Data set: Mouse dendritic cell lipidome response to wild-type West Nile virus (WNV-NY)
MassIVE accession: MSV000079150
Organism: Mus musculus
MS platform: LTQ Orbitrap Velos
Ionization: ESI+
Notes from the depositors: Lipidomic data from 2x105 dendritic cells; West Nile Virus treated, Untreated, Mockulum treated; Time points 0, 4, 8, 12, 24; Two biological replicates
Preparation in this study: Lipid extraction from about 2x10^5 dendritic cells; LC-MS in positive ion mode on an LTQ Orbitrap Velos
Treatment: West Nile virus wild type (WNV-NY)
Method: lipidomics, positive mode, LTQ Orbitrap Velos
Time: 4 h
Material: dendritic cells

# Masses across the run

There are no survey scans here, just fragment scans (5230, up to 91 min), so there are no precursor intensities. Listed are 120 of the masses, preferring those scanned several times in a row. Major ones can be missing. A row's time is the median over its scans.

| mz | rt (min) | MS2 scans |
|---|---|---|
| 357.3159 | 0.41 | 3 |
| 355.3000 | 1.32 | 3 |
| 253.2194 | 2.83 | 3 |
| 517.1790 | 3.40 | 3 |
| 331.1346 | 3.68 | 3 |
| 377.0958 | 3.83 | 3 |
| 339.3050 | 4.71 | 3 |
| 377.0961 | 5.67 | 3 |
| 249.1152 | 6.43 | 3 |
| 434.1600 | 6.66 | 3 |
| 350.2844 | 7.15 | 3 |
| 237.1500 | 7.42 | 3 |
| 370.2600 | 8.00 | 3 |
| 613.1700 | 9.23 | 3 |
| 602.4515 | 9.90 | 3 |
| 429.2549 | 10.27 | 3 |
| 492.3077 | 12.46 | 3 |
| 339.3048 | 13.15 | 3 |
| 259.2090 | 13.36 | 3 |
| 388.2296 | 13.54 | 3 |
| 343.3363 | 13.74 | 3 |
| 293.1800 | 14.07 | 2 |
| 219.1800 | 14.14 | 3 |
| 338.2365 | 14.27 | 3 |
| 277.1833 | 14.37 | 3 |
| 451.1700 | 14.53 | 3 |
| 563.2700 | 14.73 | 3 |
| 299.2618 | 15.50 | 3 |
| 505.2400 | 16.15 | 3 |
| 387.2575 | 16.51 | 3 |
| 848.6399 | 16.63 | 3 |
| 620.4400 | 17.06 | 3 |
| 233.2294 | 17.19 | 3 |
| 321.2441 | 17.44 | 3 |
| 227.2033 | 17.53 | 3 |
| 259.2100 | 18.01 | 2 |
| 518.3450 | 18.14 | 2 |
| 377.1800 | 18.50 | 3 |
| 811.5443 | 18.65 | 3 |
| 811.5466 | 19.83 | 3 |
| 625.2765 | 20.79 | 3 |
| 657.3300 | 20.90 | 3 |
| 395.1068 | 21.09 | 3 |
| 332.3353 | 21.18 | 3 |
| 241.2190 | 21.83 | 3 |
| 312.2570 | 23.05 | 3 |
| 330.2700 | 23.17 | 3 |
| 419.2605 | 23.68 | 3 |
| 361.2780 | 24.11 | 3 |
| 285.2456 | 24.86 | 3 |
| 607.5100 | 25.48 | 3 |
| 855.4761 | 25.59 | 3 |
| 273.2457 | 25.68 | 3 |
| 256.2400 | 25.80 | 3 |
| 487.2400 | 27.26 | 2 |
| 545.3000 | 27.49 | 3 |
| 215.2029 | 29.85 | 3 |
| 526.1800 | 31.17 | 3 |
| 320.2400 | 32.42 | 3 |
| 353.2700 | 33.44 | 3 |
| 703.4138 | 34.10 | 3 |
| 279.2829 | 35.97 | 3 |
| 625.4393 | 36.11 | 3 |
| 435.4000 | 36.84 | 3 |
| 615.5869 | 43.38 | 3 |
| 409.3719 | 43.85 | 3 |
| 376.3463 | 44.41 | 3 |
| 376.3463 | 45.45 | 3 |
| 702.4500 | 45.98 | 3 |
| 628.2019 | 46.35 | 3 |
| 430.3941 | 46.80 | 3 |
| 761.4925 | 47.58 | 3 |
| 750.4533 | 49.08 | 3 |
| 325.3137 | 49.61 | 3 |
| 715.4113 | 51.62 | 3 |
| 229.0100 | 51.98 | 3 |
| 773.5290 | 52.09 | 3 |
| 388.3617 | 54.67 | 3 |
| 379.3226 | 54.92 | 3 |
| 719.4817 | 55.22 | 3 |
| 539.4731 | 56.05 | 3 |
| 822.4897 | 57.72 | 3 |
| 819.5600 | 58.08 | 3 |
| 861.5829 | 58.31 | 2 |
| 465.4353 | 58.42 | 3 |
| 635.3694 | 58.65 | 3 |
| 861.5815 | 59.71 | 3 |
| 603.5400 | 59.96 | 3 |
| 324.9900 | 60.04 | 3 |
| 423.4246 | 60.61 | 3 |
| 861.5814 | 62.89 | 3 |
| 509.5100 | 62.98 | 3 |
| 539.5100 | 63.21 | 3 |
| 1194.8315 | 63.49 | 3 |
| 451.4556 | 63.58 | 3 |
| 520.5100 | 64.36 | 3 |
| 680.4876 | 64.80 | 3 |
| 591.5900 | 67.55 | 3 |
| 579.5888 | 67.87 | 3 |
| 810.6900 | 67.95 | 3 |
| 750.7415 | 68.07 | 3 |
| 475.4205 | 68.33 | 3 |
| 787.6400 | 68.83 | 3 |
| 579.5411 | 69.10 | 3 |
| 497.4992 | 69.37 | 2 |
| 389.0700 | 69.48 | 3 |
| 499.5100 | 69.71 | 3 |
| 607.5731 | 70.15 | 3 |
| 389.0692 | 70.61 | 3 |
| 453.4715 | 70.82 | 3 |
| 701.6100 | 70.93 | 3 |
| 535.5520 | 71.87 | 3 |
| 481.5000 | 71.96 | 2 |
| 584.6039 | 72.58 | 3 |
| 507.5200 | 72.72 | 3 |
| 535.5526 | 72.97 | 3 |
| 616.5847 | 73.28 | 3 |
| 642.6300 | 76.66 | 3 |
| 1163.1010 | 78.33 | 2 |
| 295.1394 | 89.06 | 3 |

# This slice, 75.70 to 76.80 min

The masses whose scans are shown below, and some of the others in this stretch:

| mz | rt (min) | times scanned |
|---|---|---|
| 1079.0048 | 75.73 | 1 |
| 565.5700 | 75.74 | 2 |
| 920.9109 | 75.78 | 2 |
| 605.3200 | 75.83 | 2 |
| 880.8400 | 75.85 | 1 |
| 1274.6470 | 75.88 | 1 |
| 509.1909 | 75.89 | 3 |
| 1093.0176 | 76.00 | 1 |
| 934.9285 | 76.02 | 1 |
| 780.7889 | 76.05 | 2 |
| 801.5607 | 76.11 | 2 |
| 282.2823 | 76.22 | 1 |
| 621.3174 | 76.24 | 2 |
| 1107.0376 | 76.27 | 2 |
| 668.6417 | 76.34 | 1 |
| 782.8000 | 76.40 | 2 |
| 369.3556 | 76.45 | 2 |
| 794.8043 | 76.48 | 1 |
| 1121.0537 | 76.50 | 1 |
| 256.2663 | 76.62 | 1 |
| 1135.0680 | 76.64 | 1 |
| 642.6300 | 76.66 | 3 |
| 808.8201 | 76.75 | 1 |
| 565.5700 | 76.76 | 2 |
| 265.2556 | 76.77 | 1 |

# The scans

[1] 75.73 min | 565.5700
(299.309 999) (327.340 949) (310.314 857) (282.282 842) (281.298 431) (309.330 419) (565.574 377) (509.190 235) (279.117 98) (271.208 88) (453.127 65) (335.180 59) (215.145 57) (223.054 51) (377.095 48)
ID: Peaks explained: 327.340 C20H43N2O+, 310.314 C20H40NO+, 309.330 C20H41N2+, 299.309 C18H39N2O+, 282.282 C18H36NO+, 281.298 C18H37N2+. [M+H]+ of C36H72N2O2; probably N-[2-(hexadecanoylamino)ethyl]octadecanamide, CCCCCCCCCCCCCCCCCC(=O)NCCNC(=O)CCCCCCCCCCCCCCC or a near isomer.

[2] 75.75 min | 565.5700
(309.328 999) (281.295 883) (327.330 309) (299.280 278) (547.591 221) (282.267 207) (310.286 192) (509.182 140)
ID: Fragment formulas: 327.330 C21H43O2+, 309.328 C20H41N2+, 299.280 C22H35+, 281.295 C18H37N2+. Tentative composition C36H73N2O2+.

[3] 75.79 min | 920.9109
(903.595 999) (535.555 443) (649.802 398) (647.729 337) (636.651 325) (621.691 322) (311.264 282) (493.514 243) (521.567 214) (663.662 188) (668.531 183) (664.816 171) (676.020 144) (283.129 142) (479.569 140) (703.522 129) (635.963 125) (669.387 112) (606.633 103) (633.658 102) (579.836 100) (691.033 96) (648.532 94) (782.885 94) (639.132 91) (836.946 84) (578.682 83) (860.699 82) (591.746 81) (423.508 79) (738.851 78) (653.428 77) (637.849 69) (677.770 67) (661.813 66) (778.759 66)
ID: Assigned ions: 621.691 C43H89O+, 535.555 C36H71O2+. Tentative composition C59H118NO5+.

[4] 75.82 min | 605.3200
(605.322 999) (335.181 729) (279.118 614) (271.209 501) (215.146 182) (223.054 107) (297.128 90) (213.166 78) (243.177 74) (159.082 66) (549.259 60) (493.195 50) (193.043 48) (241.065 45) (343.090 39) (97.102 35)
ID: Fragment formulas: 271.209 C19H27O+, 215.146 C15H19O+. [M+H]+, C33H50O6P2, CC(C)(C)c1ccc(OP2OCC3(CO2)COP(Oc2ccc(C(C)(C)C)cc2C(C)(C)C)OC3)c(C(C)(C)C)c1, Bis (2,4-di-tert-butylphenyl) pentaerythritol diphosphite [level 2]

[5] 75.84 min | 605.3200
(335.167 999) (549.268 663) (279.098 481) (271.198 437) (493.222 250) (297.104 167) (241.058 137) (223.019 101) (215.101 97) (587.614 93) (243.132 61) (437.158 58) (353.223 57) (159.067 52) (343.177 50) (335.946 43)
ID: [M+H]+ of C33H50O6P2, probably Bis (2,4-di-tert-butylphenyl) pentaerythritol diphosphite, CC(C)(C)c1ccc(OP2OCC3(CO2)COP(Oc2ccc(C(C)(C)C)cc2C(C)(C)C)OC3)c(C(C)(C)C)c1. This scan alone may not settle the call.
Possible structures for C33H50O6P2 [M+H]+ (probability): Bis (2,4-di-tert-butylphenyl) pentaerythritol diphosphite, CC(C)(C)c1ccc(OP2OCC3(CO2)COP(Oc2ccc(C(C)(C)C)cc2C(C)(C)C)OC3)c(C(C)(C)C)c1, p=0.73 | other, p=0.27

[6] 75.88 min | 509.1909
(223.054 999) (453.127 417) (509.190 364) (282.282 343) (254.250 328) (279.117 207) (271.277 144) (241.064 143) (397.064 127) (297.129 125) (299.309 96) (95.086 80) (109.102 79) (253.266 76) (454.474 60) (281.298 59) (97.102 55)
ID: Likely metal adduct ion.

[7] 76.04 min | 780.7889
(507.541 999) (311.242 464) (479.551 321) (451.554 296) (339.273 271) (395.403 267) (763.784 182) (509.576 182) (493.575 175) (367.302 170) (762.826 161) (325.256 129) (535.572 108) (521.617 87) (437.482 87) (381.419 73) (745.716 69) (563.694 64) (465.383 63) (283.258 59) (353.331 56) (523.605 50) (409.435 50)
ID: Tentative composition C50H102NO4+. This scan alone may not settle the call.

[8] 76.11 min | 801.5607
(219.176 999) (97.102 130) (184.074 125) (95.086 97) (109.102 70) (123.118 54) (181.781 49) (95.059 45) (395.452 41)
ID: Peaks explained: 219.176 C15H23O+, 109.102 C8H13+, 97.102 C7H13+, 95.086 C7H11+. Tentatively Irganox 3114, CC(C)(C)c1cc(Cn2c(=O)n(Cc3cc(C(C)(C)C)c(O)c(C(C)(C)C)c3)c(=O)n(Cc3cc(C(C)(C)C)c(O)c(C(C)(C)C)c3)c2=O)cc(C(C)(C)C)c1O (C48H69N3O6, [M+NH4]+).
Possible structures for C48H69N3O6 [M+NH4]+ (probability): Irganox 3114, CC(C)(C)c1cc(Cn2c(=O)n(Cc3cc(C(C)(C)C)c(O)c(C(C)(C)C)c3)c(=O)n(Cc3cc(C(C)(C)C)c(O)c(C(C)(C)C)c3)c2=O)cc(C(C)(C)C)c1O, p=0.68 | other, p=0.32

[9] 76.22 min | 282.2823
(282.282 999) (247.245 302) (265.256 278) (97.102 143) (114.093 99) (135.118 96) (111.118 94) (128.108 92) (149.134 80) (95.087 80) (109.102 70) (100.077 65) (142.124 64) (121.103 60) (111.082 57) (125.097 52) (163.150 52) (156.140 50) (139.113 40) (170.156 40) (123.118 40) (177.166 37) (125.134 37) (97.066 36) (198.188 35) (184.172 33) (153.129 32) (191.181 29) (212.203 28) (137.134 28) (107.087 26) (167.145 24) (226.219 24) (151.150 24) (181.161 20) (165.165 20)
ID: Mass differences fit NH3 to 265.256, H2O + NH3 to 247.245. Assigned product ions: 265.256 C18H33O+, 247.245 C18H31+. A weak lead: FA 18:1 amide, C18H35NO, [M+H]+.

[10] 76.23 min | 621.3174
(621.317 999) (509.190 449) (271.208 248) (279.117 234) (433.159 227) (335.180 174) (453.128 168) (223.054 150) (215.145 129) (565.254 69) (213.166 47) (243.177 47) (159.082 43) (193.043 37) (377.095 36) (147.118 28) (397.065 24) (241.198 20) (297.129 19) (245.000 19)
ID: Peaks explained: 509.190 C25H35O7P2+, 271.208 C19H27O+. Ion C33H51O7P2+, likely [M+H]+ of C33H50O7P2; structure open. Class: Benzene and substituted derivatives.

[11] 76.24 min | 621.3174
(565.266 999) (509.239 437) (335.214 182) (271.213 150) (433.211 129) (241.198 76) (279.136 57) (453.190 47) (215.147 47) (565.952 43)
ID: Ion formula C33H51O7P2+; adduct and structure open. This scan alone may not settle the call.

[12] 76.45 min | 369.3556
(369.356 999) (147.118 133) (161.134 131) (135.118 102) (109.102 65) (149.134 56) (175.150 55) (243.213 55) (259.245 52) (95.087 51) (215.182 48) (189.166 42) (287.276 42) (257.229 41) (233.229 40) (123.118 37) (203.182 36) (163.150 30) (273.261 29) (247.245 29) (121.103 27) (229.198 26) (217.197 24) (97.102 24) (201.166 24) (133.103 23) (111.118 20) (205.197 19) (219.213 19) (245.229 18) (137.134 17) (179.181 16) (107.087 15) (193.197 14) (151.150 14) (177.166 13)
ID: Peaks explained: 175.150 C13H19+, 161.134 C12H17+, 149.134 C11H17+, 147.118 C11H15+, 135.118 C10H15+, 109.102 C8H13+. Ion C27H45+, likely [M+H-2H2O]+ of C27H48O2; structure open. Class: Steroids and steroid derivatives.
Possible structures for C27H48O2 [M+H-2H2O]+ (probability): 5-beta-cholestan-3-beta,6-beta-diol, CC(C)CCCC(C)C1CCC2C3CC(O)C4CC(O)CCC4(C)C3CCC12C, p=0.13 | CC(C)CCCC(C)C1CCC2C3CCC4CC(O)CC(O)C4(C)C3CCC12C, p=0.06 | 5beta-cholestane-3alpha,7alpha-diol, CC(C)CCCC(C)C1CCC2C3C(O)CC4CC(O)CCC4(C)C3CCC12C, p=0.05 | 5alpha-Hydroxycholesterol, CC(C)CCCC(C)C1CCC2C3CCC4(O)CC(O)CCC4(C)C3CCC12C, p=0.05 | other, p=0.71

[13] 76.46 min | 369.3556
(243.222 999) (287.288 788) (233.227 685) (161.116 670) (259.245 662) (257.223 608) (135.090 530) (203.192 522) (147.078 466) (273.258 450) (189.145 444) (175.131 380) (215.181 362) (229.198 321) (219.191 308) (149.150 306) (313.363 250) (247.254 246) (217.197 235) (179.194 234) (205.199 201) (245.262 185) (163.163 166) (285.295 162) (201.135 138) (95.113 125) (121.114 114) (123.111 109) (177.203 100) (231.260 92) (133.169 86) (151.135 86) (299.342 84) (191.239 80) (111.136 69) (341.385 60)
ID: Ion formula C27H45+; adduct and structure open. This scan alone may not settle the call. Some main peaks are unassigned, so the spectrum may be mixed.

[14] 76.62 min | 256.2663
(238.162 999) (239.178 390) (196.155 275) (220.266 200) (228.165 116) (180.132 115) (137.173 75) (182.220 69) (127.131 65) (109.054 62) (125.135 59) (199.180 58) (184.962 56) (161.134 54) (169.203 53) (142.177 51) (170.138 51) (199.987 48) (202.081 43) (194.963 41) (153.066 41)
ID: Tentative composition C16H34NO+. This scan alone may not settle the call. Some main peaks are unassigned, so the spectrum may be mixed.

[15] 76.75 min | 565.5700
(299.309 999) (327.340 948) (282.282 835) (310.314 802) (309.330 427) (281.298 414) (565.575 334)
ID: Peaks explained: 327.340 C20H43N2O+, 299.309 C18H39N2O+, 282.282 C18H36NO+. [M+H]+ of C36H72N2O2; probably N-[2-(hexadecanoylamino)ethyl]octadecanamide, CCCCCCCCCCCCCCCCCC(=O)NCCNC(=O)CCCCCCCCCCCCCCC or a near isomer.

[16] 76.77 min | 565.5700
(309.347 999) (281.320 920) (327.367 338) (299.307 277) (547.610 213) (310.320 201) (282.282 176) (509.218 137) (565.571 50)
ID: Ion formula C36H73N2O2+; adduct and structure open. This scan alone may not settle the call.

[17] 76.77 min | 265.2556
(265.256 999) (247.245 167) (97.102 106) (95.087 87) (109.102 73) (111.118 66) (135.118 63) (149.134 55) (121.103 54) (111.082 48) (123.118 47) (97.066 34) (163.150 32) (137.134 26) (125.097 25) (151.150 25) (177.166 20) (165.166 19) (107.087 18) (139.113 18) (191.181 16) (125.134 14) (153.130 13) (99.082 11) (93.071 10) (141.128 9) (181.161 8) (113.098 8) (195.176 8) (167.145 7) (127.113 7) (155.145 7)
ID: Mass differences fit H2O to 247.245. Fragments: 247.245 C18H31+, 109.102 C8H13+, 97.102 C7H13+, 95.087 C7H11+. Ion formula C18H33O+; adduct and structure open. Class: Fatty Acyls.

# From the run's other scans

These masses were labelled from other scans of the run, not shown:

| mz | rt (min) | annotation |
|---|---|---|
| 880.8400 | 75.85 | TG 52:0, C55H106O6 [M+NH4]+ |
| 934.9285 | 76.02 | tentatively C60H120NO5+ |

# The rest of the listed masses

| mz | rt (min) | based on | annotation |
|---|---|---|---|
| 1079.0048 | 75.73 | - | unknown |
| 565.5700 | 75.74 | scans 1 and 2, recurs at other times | likely N-[2-(hexadecanoylamino)ethyl]octadecanamide or an isomer, C36H72N2O2 [M+H]+, usually a lab contaminant (perhaps background, or a peak's tail) |
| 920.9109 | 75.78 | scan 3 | tentatively C59H118NO5+ |
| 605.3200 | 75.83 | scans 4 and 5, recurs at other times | putatively Bis (2,4-di-tert-butylphenyl) pentaerythritol diphosphite, C33H50O6P2 [M+H]+, usually a lab contaminant (perhaps background, or a peak's tail) |
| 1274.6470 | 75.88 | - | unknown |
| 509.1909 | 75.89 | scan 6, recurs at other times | probably a metal adduct ion (perhaps background, or a peak's tail) |
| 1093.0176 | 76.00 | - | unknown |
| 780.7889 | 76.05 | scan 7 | tentatively C50H102NO4+ |
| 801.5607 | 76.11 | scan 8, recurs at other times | tentatively Irganox 3114, C48H69N3O6 [M+NH4]+, usually a lab contaminant (perhaps background, or a peak's tail) |
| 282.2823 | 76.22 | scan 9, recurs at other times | tentatively FA 18:1 amide, C18H35NO [M+H]+, usually a lab contaminant (perhaps background, or a peak's tail) |
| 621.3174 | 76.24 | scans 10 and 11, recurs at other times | probably C33H50O7P2 [M+H]+ (perhaps background, or a peak's tail) |
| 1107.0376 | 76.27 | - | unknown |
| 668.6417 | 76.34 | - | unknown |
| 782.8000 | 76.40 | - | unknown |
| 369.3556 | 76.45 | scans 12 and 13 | probably C27H48O2 [M+H-2H2O]+ |
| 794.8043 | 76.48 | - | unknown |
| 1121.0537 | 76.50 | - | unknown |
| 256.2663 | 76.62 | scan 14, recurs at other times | tentatively C16H34NO+ (the spectrum may be mixed) (perhaps background, or a peak's tail) |
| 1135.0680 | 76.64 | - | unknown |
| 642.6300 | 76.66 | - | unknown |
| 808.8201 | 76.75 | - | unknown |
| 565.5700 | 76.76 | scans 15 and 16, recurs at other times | likely N-[2-(hexadecanoylamino)ethyl]octadecanamide or an isomer, C36H72N2O2 [M+H]+, usually a lab contaminant (perhaps background, or a peak's tail) |
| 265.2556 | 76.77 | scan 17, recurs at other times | C18H33O+ (perhaps background, or a peak's tail) |